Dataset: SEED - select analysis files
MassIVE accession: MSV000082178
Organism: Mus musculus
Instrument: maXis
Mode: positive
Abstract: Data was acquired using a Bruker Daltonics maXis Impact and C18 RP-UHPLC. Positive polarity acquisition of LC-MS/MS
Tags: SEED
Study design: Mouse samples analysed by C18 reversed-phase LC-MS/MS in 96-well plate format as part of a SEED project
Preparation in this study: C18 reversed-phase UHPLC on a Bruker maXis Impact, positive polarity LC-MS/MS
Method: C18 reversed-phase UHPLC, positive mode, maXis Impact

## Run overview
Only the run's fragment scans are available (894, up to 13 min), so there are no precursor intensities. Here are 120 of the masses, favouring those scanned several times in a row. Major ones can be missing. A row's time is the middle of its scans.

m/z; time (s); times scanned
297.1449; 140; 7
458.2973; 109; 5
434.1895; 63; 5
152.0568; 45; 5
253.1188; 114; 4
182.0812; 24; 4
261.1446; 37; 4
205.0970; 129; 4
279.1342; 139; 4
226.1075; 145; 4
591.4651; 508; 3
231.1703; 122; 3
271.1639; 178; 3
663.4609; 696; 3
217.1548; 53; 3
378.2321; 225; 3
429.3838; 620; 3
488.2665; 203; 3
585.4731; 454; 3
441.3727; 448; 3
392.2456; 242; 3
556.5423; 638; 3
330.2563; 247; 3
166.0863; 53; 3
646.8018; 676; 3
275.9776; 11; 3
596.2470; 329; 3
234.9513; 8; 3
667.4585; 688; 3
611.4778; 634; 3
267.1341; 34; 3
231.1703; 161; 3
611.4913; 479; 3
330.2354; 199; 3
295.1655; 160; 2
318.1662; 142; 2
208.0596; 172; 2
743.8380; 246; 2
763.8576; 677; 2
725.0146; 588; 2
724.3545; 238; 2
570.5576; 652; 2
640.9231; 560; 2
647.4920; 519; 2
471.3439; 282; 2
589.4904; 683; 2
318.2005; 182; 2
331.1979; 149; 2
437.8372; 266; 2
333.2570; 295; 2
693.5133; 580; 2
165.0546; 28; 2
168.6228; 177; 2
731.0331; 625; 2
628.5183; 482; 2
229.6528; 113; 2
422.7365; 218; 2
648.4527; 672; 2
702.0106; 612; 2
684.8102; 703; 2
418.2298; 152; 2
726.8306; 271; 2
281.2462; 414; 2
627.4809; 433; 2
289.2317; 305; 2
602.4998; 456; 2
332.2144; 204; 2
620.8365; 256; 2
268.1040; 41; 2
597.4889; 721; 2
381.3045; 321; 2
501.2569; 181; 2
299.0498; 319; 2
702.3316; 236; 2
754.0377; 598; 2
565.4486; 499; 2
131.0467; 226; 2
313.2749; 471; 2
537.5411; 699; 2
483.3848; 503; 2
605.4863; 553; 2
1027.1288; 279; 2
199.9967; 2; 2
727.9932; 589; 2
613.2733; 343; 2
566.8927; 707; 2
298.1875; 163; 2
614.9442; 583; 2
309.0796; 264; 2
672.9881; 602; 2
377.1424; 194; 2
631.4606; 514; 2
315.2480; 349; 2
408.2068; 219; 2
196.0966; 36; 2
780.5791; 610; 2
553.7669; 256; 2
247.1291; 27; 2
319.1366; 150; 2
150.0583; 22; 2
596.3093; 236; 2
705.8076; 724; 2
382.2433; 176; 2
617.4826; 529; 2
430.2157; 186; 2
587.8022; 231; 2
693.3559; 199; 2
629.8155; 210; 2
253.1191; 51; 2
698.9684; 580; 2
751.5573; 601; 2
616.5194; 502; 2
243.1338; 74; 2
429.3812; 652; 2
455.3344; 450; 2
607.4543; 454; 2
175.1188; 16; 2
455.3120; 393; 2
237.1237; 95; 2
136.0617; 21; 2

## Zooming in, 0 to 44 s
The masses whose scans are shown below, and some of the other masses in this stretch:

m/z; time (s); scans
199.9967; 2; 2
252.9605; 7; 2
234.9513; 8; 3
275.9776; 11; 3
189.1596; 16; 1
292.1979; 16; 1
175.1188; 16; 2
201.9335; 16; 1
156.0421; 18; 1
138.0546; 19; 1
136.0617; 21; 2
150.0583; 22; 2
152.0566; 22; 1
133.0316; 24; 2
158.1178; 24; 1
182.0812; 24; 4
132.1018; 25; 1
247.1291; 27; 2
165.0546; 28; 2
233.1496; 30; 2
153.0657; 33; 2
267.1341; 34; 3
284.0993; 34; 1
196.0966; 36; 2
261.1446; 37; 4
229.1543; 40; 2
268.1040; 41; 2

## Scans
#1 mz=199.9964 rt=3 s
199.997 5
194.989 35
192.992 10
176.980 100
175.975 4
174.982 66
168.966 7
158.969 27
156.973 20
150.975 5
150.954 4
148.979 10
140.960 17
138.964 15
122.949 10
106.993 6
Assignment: Reads as inorganic or metal-containing ion.

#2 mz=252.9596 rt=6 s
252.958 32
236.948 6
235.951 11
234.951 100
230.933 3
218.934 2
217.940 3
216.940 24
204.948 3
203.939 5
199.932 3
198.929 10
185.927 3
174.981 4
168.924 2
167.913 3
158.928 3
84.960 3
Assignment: Reads as inorganic or metal-containing ion.

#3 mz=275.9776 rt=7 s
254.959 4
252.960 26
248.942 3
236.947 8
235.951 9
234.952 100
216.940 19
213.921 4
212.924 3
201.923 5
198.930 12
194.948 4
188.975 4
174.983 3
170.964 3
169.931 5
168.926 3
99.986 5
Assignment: Reads as inorganic or metal-containing ion.

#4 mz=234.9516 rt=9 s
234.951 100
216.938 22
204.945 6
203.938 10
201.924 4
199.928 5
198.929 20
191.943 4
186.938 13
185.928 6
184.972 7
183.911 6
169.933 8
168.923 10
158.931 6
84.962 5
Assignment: Reads as inorganic or metal-containing ion.

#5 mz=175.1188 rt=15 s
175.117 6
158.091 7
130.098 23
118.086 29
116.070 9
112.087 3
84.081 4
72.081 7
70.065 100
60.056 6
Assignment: [M+H]+, C6H14N4O2, NC(CCCN=C(N)N)C(=O)O, Arginine [level 2]. Belongs to Organic acids and derivatives / Carboxylic acids and derivatives.
Assigned peaks:
  175.117 = precursor
  158.091 = C6H12N3O2+ (loss of NH3)
  130.098 = C5H12N3O+ (loss of CH3NO)
  116.070 = C5H10NO2+ (loss of CH5N3)
  112.087 = C5H10N3+ (loss of CH5NO2)
  72.081 = C4H10N+
  70.065 = C4H8N+

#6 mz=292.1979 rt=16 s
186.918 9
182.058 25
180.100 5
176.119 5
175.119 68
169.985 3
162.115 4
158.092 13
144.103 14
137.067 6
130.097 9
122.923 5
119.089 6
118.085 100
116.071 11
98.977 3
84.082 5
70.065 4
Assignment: Fragments with one fitting formula: 144.103 C7H14NO2+, 118.085 C5H12NO2+, 116.071 C5H10NO2+.

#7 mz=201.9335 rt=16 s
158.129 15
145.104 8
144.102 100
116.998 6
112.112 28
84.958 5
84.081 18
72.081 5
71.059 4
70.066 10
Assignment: Unassigned.

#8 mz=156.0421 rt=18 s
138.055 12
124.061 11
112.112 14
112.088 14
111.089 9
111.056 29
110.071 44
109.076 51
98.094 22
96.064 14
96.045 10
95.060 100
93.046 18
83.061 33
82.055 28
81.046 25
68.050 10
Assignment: Fragments with one fitting formula: 68.050 C4H6N+.

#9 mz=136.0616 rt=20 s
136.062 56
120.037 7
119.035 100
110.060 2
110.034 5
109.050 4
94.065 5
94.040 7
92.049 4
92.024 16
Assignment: [M+H]+, C5H5N5, Nc1ncnc2[nH]cnc12, Adenine [level 2] Isomers are not excluded. Compound class: Imidazopyrimidines.
Assigned peaks:
  136.062 = precursor
  119.035 = C5H3N4+ (loss of NH3)
  109.050 = C4H5N4+ (loss of HCN)
  94.040 = C4H4N3+ (loss of CH2N2)
  92.024 = C4H2N3+ (loss of CH4N2)

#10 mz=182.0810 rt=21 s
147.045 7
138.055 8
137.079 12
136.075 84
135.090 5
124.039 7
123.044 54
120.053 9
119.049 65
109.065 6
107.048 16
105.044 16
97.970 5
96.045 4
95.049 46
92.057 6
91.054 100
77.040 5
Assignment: [M+H]+, C9H11NO3, NC(Cc1ccc(O)cc1)C(=O)O, Tyrosine [level 2]. Class: Carboxylic acids and derivatives.
Assigned peaks:
  147.045 = C9H7O2+ (loss of H2O + NH3)
  136.075 = C8H10NO+ tyrosine immonium
  123.044 = C7H7O2+ (loss of C2H5NO)
  119.049 = C8H7O+ (loss of CH5NO2)
  109.065 = C7H9O+ (loss of C2H3NO2)
  107.048 = C7H7O+ hydroxybenzyl
  95.049 = C6H7O+ (loss of C3H5NO2)
  91.054 = C7H7+ benzyl/tropylium
  77.040 = C6H5+ phenyl

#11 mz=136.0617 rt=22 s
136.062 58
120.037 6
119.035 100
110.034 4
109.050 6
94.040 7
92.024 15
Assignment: Level 2: Adenine | C5H5N5 | [M+H]+ | n1cnc2[nH]cnc2c1N. (Imidazopyrimidines).
Assigned peaks:
  136.062 = precursor
  119.035 = C5H3N4+ (loss of NH3)
  109.050 = C4H5N4+ (loss of HCN)
  94.040 = C4H4N3+ (loss of CH2N2)
  92.024 = C4H2N3+ (loss of CH4N2)

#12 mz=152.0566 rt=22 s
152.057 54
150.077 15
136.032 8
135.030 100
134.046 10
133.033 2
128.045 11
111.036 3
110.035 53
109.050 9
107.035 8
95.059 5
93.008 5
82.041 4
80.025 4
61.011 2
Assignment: Formula C5H5N5O, ion [M+H]+. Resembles guanine (Nc1nc(=O)c2[nH]cnc2[nH]1) but not peak for peak; possibly an isomer. Class: Imidazopyrimidines.
Assigned peaks:
  152.057 = precursor
  135.030 = C5H3N4O+ (loss of NH3)
  134.046 = C5H4N5+ (loss of H2O)
  110.035 = C4H4N3O+ (loss of CH2N2)
  109.050 = C4H5N4+ (loss of HNCO)

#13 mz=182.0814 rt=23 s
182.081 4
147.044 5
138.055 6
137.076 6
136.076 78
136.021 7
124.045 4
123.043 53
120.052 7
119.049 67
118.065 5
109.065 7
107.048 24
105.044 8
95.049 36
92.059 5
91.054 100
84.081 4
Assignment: Tyrosine, C9H11NO3, [M+H]+, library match (level 2). SMILES NC(Cc1ccc(O)cc1)C(=O)O A positional isomer or stereoisomer could give the same spectrum. Class: Organic acids and derivatives / Carboxylic acids and derivatives.
Assigned peaks:
  182.081 = precursor
  147.044 = C9H7O2+ (loss of H2O + NH3)
  136.076 = C8H10NO+ tyrosine immonium
  123.043 = C7H7O2+ (loss of C2H5NO)
  119.049 = C8H7O+ (loss of CH5NO2)
  118.065 = C8H8N+ (loss of CH2O2 + H2O)
  109.065 = C7H9O+ (loss of C2H3NO2)
  107.048 = C7H7O+ hydroxybenzyl
  95.049 = C6H7O+ (loss of C3H5NO2)
  91.054 = C7H7+ benzyl/tropylium

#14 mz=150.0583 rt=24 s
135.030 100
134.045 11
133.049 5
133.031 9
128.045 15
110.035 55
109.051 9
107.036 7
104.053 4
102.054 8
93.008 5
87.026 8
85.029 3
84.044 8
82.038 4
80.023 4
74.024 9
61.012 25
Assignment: The ion is C5H12NO2S+. Much of the strong signal is not assigned to this ion.

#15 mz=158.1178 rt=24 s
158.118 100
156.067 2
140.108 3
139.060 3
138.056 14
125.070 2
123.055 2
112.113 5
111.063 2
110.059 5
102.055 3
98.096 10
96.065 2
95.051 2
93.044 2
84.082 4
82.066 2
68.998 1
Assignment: Best ion formula, uncertain: C8H16NO2+.

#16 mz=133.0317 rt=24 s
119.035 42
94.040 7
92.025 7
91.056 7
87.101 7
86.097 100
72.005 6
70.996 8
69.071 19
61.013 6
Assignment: Fragments with one fitting formula: 69.071 C5H9+.

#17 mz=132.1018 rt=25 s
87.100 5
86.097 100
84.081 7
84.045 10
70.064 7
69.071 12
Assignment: Tentatively Leucine, CC(C)CC(N)C(=O)O or a related isomer (C6H13NO2, [M+H]+). Likely class: Carboxylic acids and derivatives.
Assigned peaks:
  86.097 = C5H12N+ (loss of CH2O2)
  84.081 = C5H10N+ (loss of CH4O2)
  84.045 = C4H6NO+
  70.064 = C4H8N+ (loss of C2H6O2)
  69.071 = C5H9+ (loss of CH5NO2)

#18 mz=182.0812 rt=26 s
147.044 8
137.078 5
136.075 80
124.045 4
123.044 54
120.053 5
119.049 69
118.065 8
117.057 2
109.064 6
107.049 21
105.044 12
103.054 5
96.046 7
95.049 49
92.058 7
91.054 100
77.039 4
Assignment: Level 2: Tyrosine | C9H11NO3 | [M+H]+ | NC(Cc1ccc(O)cc1)C(=O)O Regioisomers cannot be ruled out by MS2. Compound class: Organic acids and derivatives / Carboxylic acids and derivatives.
Assigned peaks:
  147.044 = C9H7O2+ (loss of H2O + NH3)
  136.075 = C8H10NO+ tyrosine immonium
  123.044 = C7H7O2+ (loss of C2H5NO)
  119.049 = C8H7O+ (loss of CH5NO2)
  118.065 = C8H8N+ (loss of CH2O2 + H2O)
  109.064 = C7H9O+ (loss of C2H3NO2)
  107.049 = C7H7O+ hydroxybenzyl
  103.054 = C8H7+ (loss of CH5NO3)
  95.049 = C6H7O+ (loss of C3H5NO2)
  91.054 = C7H7+ benzyl/tropylium
  77.039 = C6H5+ phenyl

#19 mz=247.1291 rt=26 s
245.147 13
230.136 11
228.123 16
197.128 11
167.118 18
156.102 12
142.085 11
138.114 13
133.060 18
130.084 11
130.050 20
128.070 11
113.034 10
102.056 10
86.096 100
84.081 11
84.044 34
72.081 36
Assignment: Ion C10H19N2O5+, likely [M+H]+ of C10H18N2O5; structure open.
Assigned peaks:
  167.118 = C9H15N2O+ (loss of CH4O4)
  156.102 = C8H14NO2+ (loss of C2H5NO3)
  142.085 = C7H12NO2+
  133.060 = C4H9N2O3+
  130.050 = C5H8NO3+
  128.070 = C6H10NO2+
  113.034 = C4H5N2O2+
  86.096 = C5H12N+
  84.081 = C5H10N+
  84.044 = C4H6NO+
  72.081 = C4H10N+

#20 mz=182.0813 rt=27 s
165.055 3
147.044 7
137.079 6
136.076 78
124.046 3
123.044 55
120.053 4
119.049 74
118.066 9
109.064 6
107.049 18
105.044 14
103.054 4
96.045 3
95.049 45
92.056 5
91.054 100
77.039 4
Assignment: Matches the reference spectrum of Tyrosine. Formula C9H11NO3, ion [M+H]+, structure NC(Cc1ccc(O)cc1)C(=O)O. Class: Organic acids and derivatives > Carboxylic acids and derivatives.
Assigned peaks:
  165.055 = C9H9O3+ (loss of NH3)
  147.044 = C9H7O2+ (loss of H2O + NH3)
  136.076 = C8H10NO+ tyrosine immonium
  123.044 = C7H7O2+ (loss of C2H5NO)
  119.049 = C8H7O+ (loss of CH5NO2)
  118.066 = C8H8N+ (loss of CH2O2 + H2O)
  109.064 = C7H9O+ (loss of C2H3NO2)
  107.049 = C7H7O+ hydroxybenzyl
  103.054 = C8H7+ (loss of CH5NO3)
  95.049 = C6H7O+ (loss of C3H5NO2)
  91.054 = C7H7+ benzyl/tropylium
  77.039 = C6H5+ phenyl

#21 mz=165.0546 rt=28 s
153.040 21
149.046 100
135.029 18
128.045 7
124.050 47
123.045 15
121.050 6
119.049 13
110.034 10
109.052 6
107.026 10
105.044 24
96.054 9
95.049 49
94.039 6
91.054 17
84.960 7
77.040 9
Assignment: Appears at about the same time as scan 10, and together they fit one molecule, C9H11NO3, as [M+H]+ there and [M+H-NH3]+ here. So this ion is probably C9H9O3+.

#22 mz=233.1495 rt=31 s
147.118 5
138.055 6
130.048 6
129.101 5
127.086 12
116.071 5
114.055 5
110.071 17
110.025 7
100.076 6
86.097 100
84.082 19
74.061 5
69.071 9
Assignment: Ion C10H21N2O4+, likely [M+H]+ of C10H20N2O4; structure open. Likely class: Carboxylic acids and derivatives.
Assigned peaks:
  138.055 = C7H8NO2+
  129.101 = C6H13N2O+
  127.086 = C6H11N2O+
  116.071 = C5H10NO2+
  114.055 = C5H8NO2+
  100.076 = C5H10NO+
  86.097 = C5H12N+
  84.082 = C5H10N+
  74.061 = C3H8NO+

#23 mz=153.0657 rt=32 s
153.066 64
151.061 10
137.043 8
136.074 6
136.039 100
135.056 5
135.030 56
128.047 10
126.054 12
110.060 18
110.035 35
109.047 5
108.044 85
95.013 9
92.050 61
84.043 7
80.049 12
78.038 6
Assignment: [M+H]+ of C7H8N2O2: N1-Methyl-2-pyridone-5-carboxamide, Cn1cc(C(N)=O)ccc1=O. Likely class: Pyridines and derivatives.
Assigned peaks:
  136.039 = C7H6NO2+ (loss of NH3)
  135.056 = C7H7N2O+ (loss of H2O)
  126.054 = C6H8NO2+ (loss of HCN)
  110.060 = C6H8NO+ (loss of HNCO)
  108.044 = C6H6NO+ (loss of CH3NO)
  95.013 = C5H3O2+ (loss of C2H6N2)
  92.050 = C6H6N+ (loss of CH3NO2)
  84.043 = C4H6NO+ (loss of C3H3NO)
  80.049 = C5H6N+ (loss of C2H3NO2)
Candidates for C7H8N2O2 [M+H]+, with the chance of each:
  93% N1-Methyl-2-pyridone-5-carboxamide, Cn1cc(C(N)=O)ccc1=O
  7% other

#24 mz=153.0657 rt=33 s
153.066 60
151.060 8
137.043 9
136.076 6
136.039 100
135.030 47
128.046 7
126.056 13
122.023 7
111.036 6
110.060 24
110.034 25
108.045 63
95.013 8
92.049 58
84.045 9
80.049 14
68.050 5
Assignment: [M+H]+ of C7H8N2O2: N1-Methyl-2-pyridone-5-carboxamide, Cn1cc(C(N)=O)ccc1=O. Likely class: Pyridines and derivatives.
Assigned peaks:
  136.039 = C7H6NO2+ (loss of NH3)
  126.056 = C6H8NO2+ (loss of HCN)
  122.023 = C6H4NO2+ (loss of CH5N)
  110.060 = C6H8NO+ (loss of HNCO)
  108.045 = C6H6NO+ (loss of CH3NO)
  95.013 = C5H3O2+ (loss of C2H6N2)
  92.049 = C6H6N+ (loss of CH3NO2)
  84.045 = C4H6NO+ (loss of C3H3NO)
  80.049 = C5H6N+ (loss of C2H3NO2)
  68.050 = C4H6N+ (loss of C3H3NO2)
Candidates for C7H8N2O2 [M+H]+, with the chance of each:
  93% N1-Methyl-2-pyridone-5-carboxamide, Cn1cc(C(N)=O)ccc1=O
  7% other

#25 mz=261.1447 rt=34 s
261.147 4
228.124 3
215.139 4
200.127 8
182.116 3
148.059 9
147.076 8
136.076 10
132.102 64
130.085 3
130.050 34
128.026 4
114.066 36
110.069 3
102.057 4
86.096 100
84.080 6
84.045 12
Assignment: Ion C11H21N2O5+, likely [M+H]+ of C11H20N2O5; structure open. Likely class: Carboxylic acids and derivatives.
Assigned peaks:
  200.127 = C10H18NO3+ (loss of CH3NO2)
  148.059 = C5H10NO4+
  147.076 = C5H11N2O3+
  136.076 = C8H10NO+
  132.102 = C6H14NO2+
  130.050 = C5H8NO3+
  86.096 = C5H12N+
  84.080 = C5H10N+
  84.045 = C4H6NO+
Candidates for C11H20N2O5 [M+H]+, with the chance of each:
  7% Leu-Glu, CC(C)CC(N)C(=O)NC(CCC(=O)O)C(=O)O
  4% Isoleucylglutamate, CCC(C)C(N)C(=O)NC(CCC(=O)O)C(=O)O
  89% other

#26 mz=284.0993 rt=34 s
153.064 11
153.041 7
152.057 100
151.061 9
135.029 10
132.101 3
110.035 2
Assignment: Ion C10H14N5O5+, likely [M+H]+ of C10H13N5O5; structure open. Likely class: Purine nucleosides.
Assigned peaks:
  153.041 = C5H5N4O2+
  152.057 = C5H6N5O+
Candidates for C10H13N5O5 [M+H]+, with the chance of each:
  37% Guanosine, Nc1nc2c(ncn2C2OC(CO)C(O)C2O)c(=O)[nH]1
  63% other

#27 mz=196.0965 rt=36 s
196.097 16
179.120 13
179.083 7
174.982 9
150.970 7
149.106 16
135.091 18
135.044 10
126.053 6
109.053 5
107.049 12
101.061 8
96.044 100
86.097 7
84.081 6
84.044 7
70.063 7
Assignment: The ion is C10H14NO3+.
Assigned peaks:
  196.097 = precursor
  135.044 = C8H7O2+ (loss of C2H7NO)
  126.053 = C6H8NO2+ (loss of C4H6O)
  107.049 = C7H7O+ (loss of C3H7NO2)
  96.044 = C5H6NO+
  84.081 = C5H10N+
  84.044 = C4H6NO+

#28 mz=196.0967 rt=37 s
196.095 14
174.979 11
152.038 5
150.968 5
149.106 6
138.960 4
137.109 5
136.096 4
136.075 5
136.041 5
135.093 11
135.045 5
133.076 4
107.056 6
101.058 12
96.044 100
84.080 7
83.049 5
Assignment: The ion is C10H14NO3+. This scan alone may not settle the call.
Assigned peaks:
  196.095 = precursor
  136.075 = C8H10NO+ (loss of C2H4O2)
  135.045 = C8H7O2+ (loss of C2H7NO)
  101.058 = C5H9O2+ (loss of C5H5NO)
  96.044 = C5H6NO+
  84.080 = C5H10N+
  83.049 = C5H7O+
Candidates for C10H13NO3 [M+H]+, with the chance of each:
  8% 1-[5-(hydroxymethyl)oxolan-2-yl]pyridin-4-one, O=c1ccn(C2CCC(CO)O2)cc1
  3% 1-[5-(hydroxymethyl)oxolan-2-yl]pyridin-2-one, O=c1ccccn1C1CCC(CO)O1
  89% other

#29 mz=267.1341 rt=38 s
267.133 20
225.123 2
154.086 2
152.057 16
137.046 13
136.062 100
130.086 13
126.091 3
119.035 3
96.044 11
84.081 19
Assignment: Best ion formula, uncertain: C13H19N2O4+. This scan alone may not settle the call.
Assigned peaks:
  267.133 = precursor
  130.086 = C6H12NO2+
  96.044 = C5H6NO+
  84.081 = C5H10N+

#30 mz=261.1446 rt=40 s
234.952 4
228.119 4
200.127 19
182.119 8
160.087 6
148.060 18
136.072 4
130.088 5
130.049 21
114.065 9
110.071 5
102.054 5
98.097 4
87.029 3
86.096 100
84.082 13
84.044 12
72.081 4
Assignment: [M+H]+ of C11H20N2O5. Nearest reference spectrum Leu-Glu, CC(C)CC(N)C(=O)NC(CCC(=O)O)C(=O)O; the fit is partial, so an isomer is as likely. Compound class: Organic acids and derivatives / Carboxylic acids and derivatives.
Assigned peaks:
  148.060 = C5H10NO4+
  130.049 = C5H8NO3+
  102.054 = C4H8NO2+
  86.096 = C5H12N+
  84.044 = C4H6NO+
  72.081 = C4H10N+

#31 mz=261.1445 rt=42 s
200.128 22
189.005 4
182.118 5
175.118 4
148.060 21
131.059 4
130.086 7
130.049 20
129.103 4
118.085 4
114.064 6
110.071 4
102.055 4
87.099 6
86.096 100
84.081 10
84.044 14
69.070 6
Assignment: Formula C11H20N2O5, ion [M+H]+. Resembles Leu-Glu (CC(C)CC(N)C(=O)NC(CCC(=O)O)C(=O)O) but not peak for peak; possibly an isomer. Belongs to Organic acids and derivatives / Carboxylic acids and derivatives.
Assigned peaks:
  148.060 = C5H10NO4+
  130.086 = C6H12NO2+
  130.049 = C5H8NO3+
  129.103 = C6H13N2O+
  118.085 = C5H12NO2+
  102.055 = C4H8NO2+
  86.096 = C5H12N+
  84.081 = C5H10N+
  84.044 = C4H6NO+
  69.070 = C5H9+

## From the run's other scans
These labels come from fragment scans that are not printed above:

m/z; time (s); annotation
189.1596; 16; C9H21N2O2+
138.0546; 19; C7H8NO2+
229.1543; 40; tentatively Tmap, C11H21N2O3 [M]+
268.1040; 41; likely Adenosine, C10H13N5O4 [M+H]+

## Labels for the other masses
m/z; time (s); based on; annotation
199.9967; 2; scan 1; probably an inorganic or metal-containing ion
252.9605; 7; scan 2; probably an inorganic or metal-containing ion
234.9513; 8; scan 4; probably an inorganic or metal-containing ion
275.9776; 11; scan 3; probably an inorganic or metal-containing ion
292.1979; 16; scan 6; not assigned
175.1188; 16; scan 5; putatively Arginine, C6H14N4O2 [M+H]+
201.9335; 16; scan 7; not assigned
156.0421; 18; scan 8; not assigned
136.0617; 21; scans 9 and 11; putatively Adenine, C5H5N5 [M+H]+
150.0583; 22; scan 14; probably C5H12NO2S+ (the spectrum may be mixed)
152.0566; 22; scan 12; tentatively guanine or an isomer, C5H5N5O [M+H]+
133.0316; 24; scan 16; not assigned
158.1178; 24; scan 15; tentatively C8H16NO2+
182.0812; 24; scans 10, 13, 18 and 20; putatively Tyrosine, C9H11NO3 [M+H]+
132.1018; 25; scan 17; tentatively Leucine or an isomer, C6H13NO2 [M+H]+
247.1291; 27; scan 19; probably C10H18N2O5 [M+H]+
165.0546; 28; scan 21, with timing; probably [M+H-NH3]+ of the molecule that gives 182.0812 (putatively Tyrosine)
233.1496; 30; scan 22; probably C10H20N2O4 [M+H]+
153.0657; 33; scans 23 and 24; N1-Methyl-2-pyridone-5-carboxamide, C7H8N2O2 [M+H]+
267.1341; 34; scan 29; tentatively C13H19N2O4+
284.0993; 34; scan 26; probably C10H13N5O5 [M+H]+
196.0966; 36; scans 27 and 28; C10H14NO3+
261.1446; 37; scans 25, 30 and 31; tentatively Leu-Glu or an isomer, C11H20N2O5 [M+H]+

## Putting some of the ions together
- At 24 s, 2 masses probably come from one molecule, putatively Tyrosine (C9H11NO3): 182.0812 [M+H]+ and 165.0546 [M+H-NH3]+.